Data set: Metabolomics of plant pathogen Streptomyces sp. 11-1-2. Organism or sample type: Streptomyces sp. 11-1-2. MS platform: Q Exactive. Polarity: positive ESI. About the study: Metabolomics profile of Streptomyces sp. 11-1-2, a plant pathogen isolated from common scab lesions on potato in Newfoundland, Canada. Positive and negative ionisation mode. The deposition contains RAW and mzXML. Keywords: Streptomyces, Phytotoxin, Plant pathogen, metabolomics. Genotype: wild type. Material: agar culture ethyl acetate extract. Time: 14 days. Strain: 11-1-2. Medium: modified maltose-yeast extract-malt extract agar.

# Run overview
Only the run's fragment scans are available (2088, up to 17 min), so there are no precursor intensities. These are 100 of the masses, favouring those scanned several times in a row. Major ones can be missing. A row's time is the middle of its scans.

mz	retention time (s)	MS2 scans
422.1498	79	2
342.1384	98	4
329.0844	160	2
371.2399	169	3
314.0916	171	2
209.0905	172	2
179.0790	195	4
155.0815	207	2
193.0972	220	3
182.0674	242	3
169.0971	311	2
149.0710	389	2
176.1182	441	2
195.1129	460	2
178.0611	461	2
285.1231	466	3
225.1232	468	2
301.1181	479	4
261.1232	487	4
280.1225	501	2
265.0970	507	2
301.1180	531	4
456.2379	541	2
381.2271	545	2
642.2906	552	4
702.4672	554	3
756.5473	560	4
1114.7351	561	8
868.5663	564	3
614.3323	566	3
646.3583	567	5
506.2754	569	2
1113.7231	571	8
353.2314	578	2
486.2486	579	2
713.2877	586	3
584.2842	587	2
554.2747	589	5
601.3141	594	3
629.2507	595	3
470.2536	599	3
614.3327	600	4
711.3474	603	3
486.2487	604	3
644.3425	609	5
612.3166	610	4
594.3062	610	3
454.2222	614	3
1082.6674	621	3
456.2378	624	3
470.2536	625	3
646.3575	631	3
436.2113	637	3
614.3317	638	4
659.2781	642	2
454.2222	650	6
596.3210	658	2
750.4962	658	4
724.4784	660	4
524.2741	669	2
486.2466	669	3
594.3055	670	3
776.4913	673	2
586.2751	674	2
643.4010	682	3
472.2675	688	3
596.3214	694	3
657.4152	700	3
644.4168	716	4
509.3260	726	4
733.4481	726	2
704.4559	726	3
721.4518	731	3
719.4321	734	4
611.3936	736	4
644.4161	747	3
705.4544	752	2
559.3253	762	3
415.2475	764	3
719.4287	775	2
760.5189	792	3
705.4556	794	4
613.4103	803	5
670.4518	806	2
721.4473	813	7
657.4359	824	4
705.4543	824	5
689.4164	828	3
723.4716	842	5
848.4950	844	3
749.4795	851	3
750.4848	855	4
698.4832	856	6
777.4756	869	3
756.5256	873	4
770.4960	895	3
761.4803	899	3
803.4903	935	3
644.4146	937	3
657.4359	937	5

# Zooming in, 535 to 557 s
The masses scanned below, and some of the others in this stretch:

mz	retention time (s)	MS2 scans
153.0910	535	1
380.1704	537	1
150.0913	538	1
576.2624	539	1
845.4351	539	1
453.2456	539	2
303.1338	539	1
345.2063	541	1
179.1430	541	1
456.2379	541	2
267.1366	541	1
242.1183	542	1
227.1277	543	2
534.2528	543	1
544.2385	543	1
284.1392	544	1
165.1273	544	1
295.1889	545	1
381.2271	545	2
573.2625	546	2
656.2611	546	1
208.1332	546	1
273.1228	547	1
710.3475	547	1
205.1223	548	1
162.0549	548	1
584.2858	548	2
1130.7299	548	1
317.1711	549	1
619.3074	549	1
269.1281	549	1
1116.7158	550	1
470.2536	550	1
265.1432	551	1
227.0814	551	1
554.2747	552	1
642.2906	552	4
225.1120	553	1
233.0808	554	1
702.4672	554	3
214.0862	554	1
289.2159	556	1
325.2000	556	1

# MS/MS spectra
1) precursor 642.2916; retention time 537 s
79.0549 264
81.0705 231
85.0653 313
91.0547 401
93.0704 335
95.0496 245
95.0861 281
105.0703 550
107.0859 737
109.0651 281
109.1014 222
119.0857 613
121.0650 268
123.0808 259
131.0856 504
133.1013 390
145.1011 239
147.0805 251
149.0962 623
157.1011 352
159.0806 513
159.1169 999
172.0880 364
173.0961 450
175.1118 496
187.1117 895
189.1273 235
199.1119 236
Small ions: 159.1169 C12H15+, 149.0962 C10H13O+, 119.0857 C9H11+, 107.0859 C8H11+, 105.0703 C8H9+. Tentative formulas, best first: C34H44NO11+, score 0.30.

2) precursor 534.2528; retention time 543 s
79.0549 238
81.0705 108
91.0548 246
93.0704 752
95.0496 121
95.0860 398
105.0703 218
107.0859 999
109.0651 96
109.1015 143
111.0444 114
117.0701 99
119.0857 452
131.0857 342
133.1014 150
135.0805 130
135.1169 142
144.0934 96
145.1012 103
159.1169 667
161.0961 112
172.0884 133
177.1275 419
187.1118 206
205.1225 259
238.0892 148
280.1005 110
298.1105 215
Small ions: 159.1169 C12H15+, 119.0857 C9H11+, 107.0859 C8H11+, 95.0860 C7H11+, 93.0704 C7H9+. Tentative formulas, best first: C28H40NO7S+, score 0.10. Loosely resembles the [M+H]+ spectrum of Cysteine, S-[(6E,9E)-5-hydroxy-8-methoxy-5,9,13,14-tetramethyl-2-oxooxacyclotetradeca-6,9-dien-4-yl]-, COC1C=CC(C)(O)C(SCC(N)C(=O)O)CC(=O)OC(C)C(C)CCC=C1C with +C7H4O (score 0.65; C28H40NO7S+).

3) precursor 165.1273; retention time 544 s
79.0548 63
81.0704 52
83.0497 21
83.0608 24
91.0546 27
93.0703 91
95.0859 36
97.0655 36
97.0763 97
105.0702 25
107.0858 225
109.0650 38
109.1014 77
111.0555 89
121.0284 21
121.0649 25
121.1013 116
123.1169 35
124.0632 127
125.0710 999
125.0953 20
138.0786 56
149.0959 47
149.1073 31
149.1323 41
Ion formula C11H17O+; adduct and structure open. Much of the strong signal is not assigned to this ion.

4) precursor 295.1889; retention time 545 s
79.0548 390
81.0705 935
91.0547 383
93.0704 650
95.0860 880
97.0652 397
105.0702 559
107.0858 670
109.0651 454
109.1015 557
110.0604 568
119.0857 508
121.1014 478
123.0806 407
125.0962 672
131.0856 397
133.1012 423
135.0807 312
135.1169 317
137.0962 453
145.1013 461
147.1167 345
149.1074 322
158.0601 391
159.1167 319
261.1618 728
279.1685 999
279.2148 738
Small ions: 125.0962 C8H13O+, 107.0858 C8H11+, 95.0860 C7H11+, 93.0704 C7H9+, 81.0705 C6H9+.

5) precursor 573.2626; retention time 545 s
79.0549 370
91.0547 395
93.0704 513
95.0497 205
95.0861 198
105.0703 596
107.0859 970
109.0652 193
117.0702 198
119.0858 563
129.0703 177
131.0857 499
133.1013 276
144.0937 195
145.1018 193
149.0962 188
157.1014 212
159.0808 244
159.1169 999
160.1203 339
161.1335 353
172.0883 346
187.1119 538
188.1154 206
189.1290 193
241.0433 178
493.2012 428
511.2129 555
Small ions: 159.1169 C12H15+, 119.0858 C9H11+, 107.0859 C8H11+, 105.0703 C8H9+, 93.0704 C7H9+.

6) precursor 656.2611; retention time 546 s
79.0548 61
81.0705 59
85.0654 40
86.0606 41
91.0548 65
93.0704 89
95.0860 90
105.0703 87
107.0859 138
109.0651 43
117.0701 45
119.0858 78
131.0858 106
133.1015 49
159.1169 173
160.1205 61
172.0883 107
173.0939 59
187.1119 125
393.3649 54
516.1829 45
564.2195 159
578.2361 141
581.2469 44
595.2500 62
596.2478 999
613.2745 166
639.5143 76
Small ions: 159.1169 C12H15+, 131.0858 C10H11+, 107.0859 C8H11+, 95.0860 C7H11+, 93.0704 C7H9+.

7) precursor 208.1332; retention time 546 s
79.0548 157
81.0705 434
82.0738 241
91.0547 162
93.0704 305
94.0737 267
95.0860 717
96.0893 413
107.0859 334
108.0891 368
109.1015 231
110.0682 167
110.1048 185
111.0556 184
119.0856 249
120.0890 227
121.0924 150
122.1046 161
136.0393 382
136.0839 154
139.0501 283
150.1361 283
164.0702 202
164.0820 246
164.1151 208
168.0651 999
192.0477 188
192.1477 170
Assigned ions: 95.0860 C7H11+, 81.0705 C6H9+. Best ion formula, uncertain: C12H18NO2+. Much of the strong signal is not assigned to this ion.

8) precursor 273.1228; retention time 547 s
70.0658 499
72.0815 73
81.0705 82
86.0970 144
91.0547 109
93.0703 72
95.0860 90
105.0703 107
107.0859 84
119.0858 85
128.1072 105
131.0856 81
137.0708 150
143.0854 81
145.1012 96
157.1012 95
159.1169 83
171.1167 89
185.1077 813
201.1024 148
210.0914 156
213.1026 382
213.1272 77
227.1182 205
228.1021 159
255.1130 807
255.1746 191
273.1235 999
Losses from the precursor: H2O to 255.1130, CH3NO to 228.1021, CH2O2 to 227.1182, C2H4O2 to 213.1026. Ion C15H17N2O3+, likely [M+H]+ of C15H16N2O3; structure open. A better scan would help confirm this.

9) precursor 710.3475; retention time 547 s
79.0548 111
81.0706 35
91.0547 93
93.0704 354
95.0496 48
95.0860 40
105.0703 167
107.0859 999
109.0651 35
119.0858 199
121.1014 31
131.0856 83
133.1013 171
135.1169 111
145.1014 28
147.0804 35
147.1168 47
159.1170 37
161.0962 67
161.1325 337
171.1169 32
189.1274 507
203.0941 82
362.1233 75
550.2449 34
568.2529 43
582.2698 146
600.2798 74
Small ions: 161.1325 C12H17+, 133.1013 C10H13+, 119.0858 C9H11+, 107.0859 C8H11+, 93.0704 C7H9+.

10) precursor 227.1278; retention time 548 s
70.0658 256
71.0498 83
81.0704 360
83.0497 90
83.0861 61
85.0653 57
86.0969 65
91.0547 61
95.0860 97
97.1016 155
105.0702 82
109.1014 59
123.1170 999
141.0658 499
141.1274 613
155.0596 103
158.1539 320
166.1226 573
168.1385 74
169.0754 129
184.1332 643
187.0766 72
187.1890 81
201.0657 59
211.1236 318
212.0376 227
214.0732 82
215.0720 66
Losses from the precursor: C3H2O3 to 141.1274, C6H10O4 to 81.0704. Small ions: 166.1226 C10H16NO+, 141.1274 C9H17O+, 123.1170 C9H15+, 81.0704 C6H9+, 70.0658 C4H8N+.

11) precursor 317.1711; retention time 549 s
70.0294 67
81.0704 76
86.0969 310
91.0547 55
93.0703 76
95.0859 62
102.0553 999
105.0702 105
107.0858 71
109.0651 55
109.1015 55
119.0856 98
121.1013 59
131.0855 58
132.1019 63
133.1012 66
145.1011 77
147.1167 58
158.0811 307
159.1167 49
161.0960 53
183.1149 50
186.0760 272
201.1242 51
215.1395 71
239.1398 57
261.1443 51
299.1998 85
Tentative formulas, best first: C14H25N2O6+, score 0.87. If right, neutral C14H24N2O6, [M+H]+. Assuming C14H25N2O6+: assigned ions: 186.0760 C8H12NO4+, 158.0811 C7H12NO3+, 102.0553 C4H8NO2+, 86.0969 C5H12N+.

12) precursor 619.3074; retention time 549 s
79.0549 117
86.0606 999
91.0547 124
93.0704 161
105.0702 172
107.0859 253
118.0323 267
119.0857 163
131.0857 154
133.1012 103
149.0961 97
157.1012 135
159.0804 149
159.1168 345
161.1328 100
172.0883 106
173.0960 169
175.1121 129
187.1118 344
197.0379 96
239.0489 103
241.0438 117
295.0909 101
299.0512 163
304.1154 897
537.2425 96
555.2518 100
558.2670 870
Small ions: 159.1168 C12H15+, 119.0857 C9H11+, 107.0859 C8H11+, 105.0702 C8H9+, 86.0606 C4H8NO+. Tentative formulas, best first: C28H47N2O13+, score 0.22.

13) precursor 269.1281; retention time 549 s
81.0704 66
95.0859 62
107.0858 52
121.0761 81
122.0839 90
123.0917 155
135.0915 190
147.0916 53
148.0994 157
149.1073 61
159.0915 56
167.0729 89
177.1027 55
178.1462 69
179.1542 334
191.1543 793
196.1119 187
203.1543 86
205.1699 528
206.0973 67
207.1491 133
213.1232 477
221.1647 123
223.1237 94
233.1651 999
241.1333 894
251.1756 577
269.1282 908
Losses from the precursor: CO to 241.1333. Small ions: 135.0915 C8H11N2+, 123.0917 C7H11N2+, 121.0761 C7H9N2+, 95.0859 C7H11+, 81.0704 C6H9+.

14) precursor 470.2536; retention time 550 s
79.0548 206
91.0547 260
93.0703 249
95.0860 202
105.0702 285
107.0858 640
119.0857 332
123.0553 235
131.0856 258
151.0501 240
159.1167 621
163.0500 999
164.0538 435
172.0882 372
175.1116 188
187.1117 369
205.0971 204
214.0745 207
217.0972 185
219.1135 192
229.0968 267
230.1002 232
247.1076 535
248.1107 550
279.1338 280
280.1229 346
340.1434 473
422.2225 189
Small ions: 159.1167 C12H15+, 119.0857 C9H11+, 107.0858 C8H11+, 105.0702 C8H9+, 91.0547 C7H7+.

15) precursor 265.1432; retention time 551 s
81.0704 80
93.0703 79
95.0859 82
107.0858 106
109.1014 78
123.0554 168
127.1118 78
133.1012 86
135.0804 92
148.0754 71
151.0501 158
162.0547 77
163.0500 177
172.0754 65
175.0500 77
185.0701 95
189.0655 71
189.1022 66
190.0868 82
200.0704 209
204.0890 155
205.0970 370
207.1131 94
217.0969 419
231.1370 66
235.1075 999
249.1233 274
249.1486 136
Small ions: 135.0804 C9H11O+, 133.1012 C10H13+, 107.0858 C8H11+, 95.0859 C7H11+, 81.0704 C6H9+.

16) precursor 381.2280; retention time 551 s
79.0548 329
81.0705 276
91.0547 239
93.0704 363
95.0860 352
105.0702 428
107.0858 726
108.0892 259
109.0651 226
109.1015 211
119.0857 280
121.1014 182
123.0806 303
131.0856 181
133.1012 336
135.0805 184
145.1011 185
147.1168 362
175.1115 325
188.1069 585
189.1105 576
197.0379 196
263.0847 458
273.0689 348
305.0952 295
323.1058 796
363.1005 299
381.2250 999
Small ions: 147.1168 C11H15+, 107.0858 C8H11+, 105.0702 C8H9+, 95.0860 C7H11+, 93.0704 C7H9+.

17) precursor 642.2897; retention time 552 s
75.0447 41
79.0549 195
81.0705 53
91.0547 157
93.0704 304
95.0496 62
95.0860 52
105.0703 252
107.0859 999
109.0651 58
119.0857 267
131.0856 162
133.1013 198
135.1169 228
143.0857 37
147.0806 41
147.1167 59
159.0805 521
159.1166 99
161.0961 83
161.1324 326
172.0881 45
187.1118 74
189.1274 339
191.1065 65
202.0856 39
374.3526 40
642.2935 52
Small ions: 161.1324 C12H17+, 119.0857 C9H11+, 107.0859 C8H11+, 105.0703 C8H9+, 93.0704 C7H9+. Tentative formulas, best first: C34H44NO11+, score 0.13.

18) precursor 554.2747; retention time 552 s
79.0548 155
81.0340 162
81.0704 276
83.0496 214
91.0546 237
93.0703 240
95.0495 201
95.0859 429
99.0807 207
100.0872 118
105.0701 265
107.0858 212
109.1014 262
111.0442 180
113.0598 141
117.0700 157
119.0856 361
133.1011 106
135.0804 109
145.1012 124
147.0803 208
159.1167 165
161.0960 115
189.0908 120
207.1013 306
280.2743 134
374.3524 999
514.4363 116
Small ions: 119.0856 C9H11+, 109.1014 C8H13+, 105.0701 C8H9+, 95.0859 C7H11+, 81.0704 C6H9+.

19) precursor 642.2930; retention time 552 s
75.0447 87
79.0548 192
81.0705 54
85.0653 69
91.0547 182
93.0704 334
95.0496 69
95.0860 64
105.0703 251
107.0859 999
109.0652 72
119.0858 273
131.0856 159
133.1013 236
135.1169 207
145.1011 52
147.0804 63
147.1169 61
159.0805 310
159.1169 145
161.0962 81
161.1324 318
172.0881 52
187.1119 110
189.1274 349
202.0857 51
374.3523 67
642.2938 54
Small ions: 161.1324 C12H17+, 119.0858 C9H11+, 107.0859 C8H11+, 105.0703 C8H9+, 93.0704 C7H9+.

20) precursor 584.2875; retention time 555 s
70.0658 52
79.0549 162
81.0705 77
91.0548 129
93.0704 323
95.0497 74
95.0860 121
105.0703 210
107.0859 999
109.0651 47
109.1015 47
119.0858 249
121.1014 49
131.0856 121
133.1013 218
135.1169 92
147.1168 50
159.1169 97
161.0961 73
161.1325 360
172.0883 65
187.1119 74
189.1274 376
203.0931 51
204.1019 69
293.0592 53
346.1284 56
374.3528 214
Small ions: 161.1325 C12H17+, 133.1013 C10H13+, 119.0858 C9H11+, 107.0859 C8H11+, 93.0704 C7H9+. Tentative formulas, best first: C29H46NO9S+, score 0.19; C27H47NNaO9S+, score 0.09.

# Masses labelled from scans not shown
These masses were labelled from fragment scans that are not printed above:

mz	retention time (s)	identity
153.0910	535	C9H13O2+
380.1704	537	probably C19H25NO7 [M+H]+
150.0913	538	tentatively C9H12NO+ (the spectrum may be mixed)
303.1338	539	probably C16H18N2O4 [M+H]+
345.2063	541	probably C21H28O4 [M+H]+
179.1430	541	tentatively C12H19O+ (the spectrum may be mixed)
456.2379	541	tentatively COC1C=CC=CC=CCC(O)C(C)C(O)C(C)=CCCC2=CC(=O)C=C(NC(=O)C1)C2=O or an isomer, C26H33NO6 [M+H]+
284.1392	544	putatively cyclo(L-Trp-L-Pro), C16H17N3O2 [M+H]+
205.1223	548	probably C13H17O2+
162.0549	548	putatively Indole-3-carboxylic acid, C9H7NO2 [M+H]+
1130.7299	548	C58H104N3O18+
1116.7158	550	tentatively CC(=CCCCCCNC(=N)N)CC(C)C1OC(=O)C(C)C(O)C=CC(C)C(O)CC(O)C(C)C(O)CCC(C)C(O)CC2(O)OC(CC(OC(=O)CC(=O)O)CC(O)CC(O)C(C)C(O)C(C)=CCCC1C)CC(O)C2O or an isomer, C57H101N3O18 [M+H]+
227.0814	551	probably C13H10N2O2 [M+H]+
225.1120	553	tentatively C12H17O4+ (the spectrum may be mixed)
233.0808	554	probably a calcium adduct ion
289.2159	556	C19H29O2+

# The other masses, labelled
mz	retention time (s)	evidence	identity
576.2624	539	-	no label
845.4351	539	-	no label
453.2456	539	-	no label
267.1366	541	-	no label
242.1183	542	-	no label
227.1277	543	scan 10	no label
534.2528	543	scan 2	no label
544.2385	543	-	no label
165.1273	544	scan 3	probably C11H17O+ (the spectrum may be mixed)
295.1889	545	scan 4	no label
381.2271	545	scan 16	no label
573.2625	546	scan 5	no label
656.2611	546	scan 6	no label
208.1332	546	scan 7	tentatively C12H18NO2+ (the spectrum may be mixed)
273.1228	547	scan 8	probably C15H16N2O3 [M+H]+
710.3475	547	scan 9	no label
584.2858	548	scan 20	no label
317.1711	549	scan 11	no label
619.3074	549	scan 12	no label
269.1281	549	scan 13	no label
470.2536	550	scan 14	no label
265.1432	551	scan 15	no label
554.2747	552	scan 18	no label
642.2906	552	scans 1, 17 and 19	no label
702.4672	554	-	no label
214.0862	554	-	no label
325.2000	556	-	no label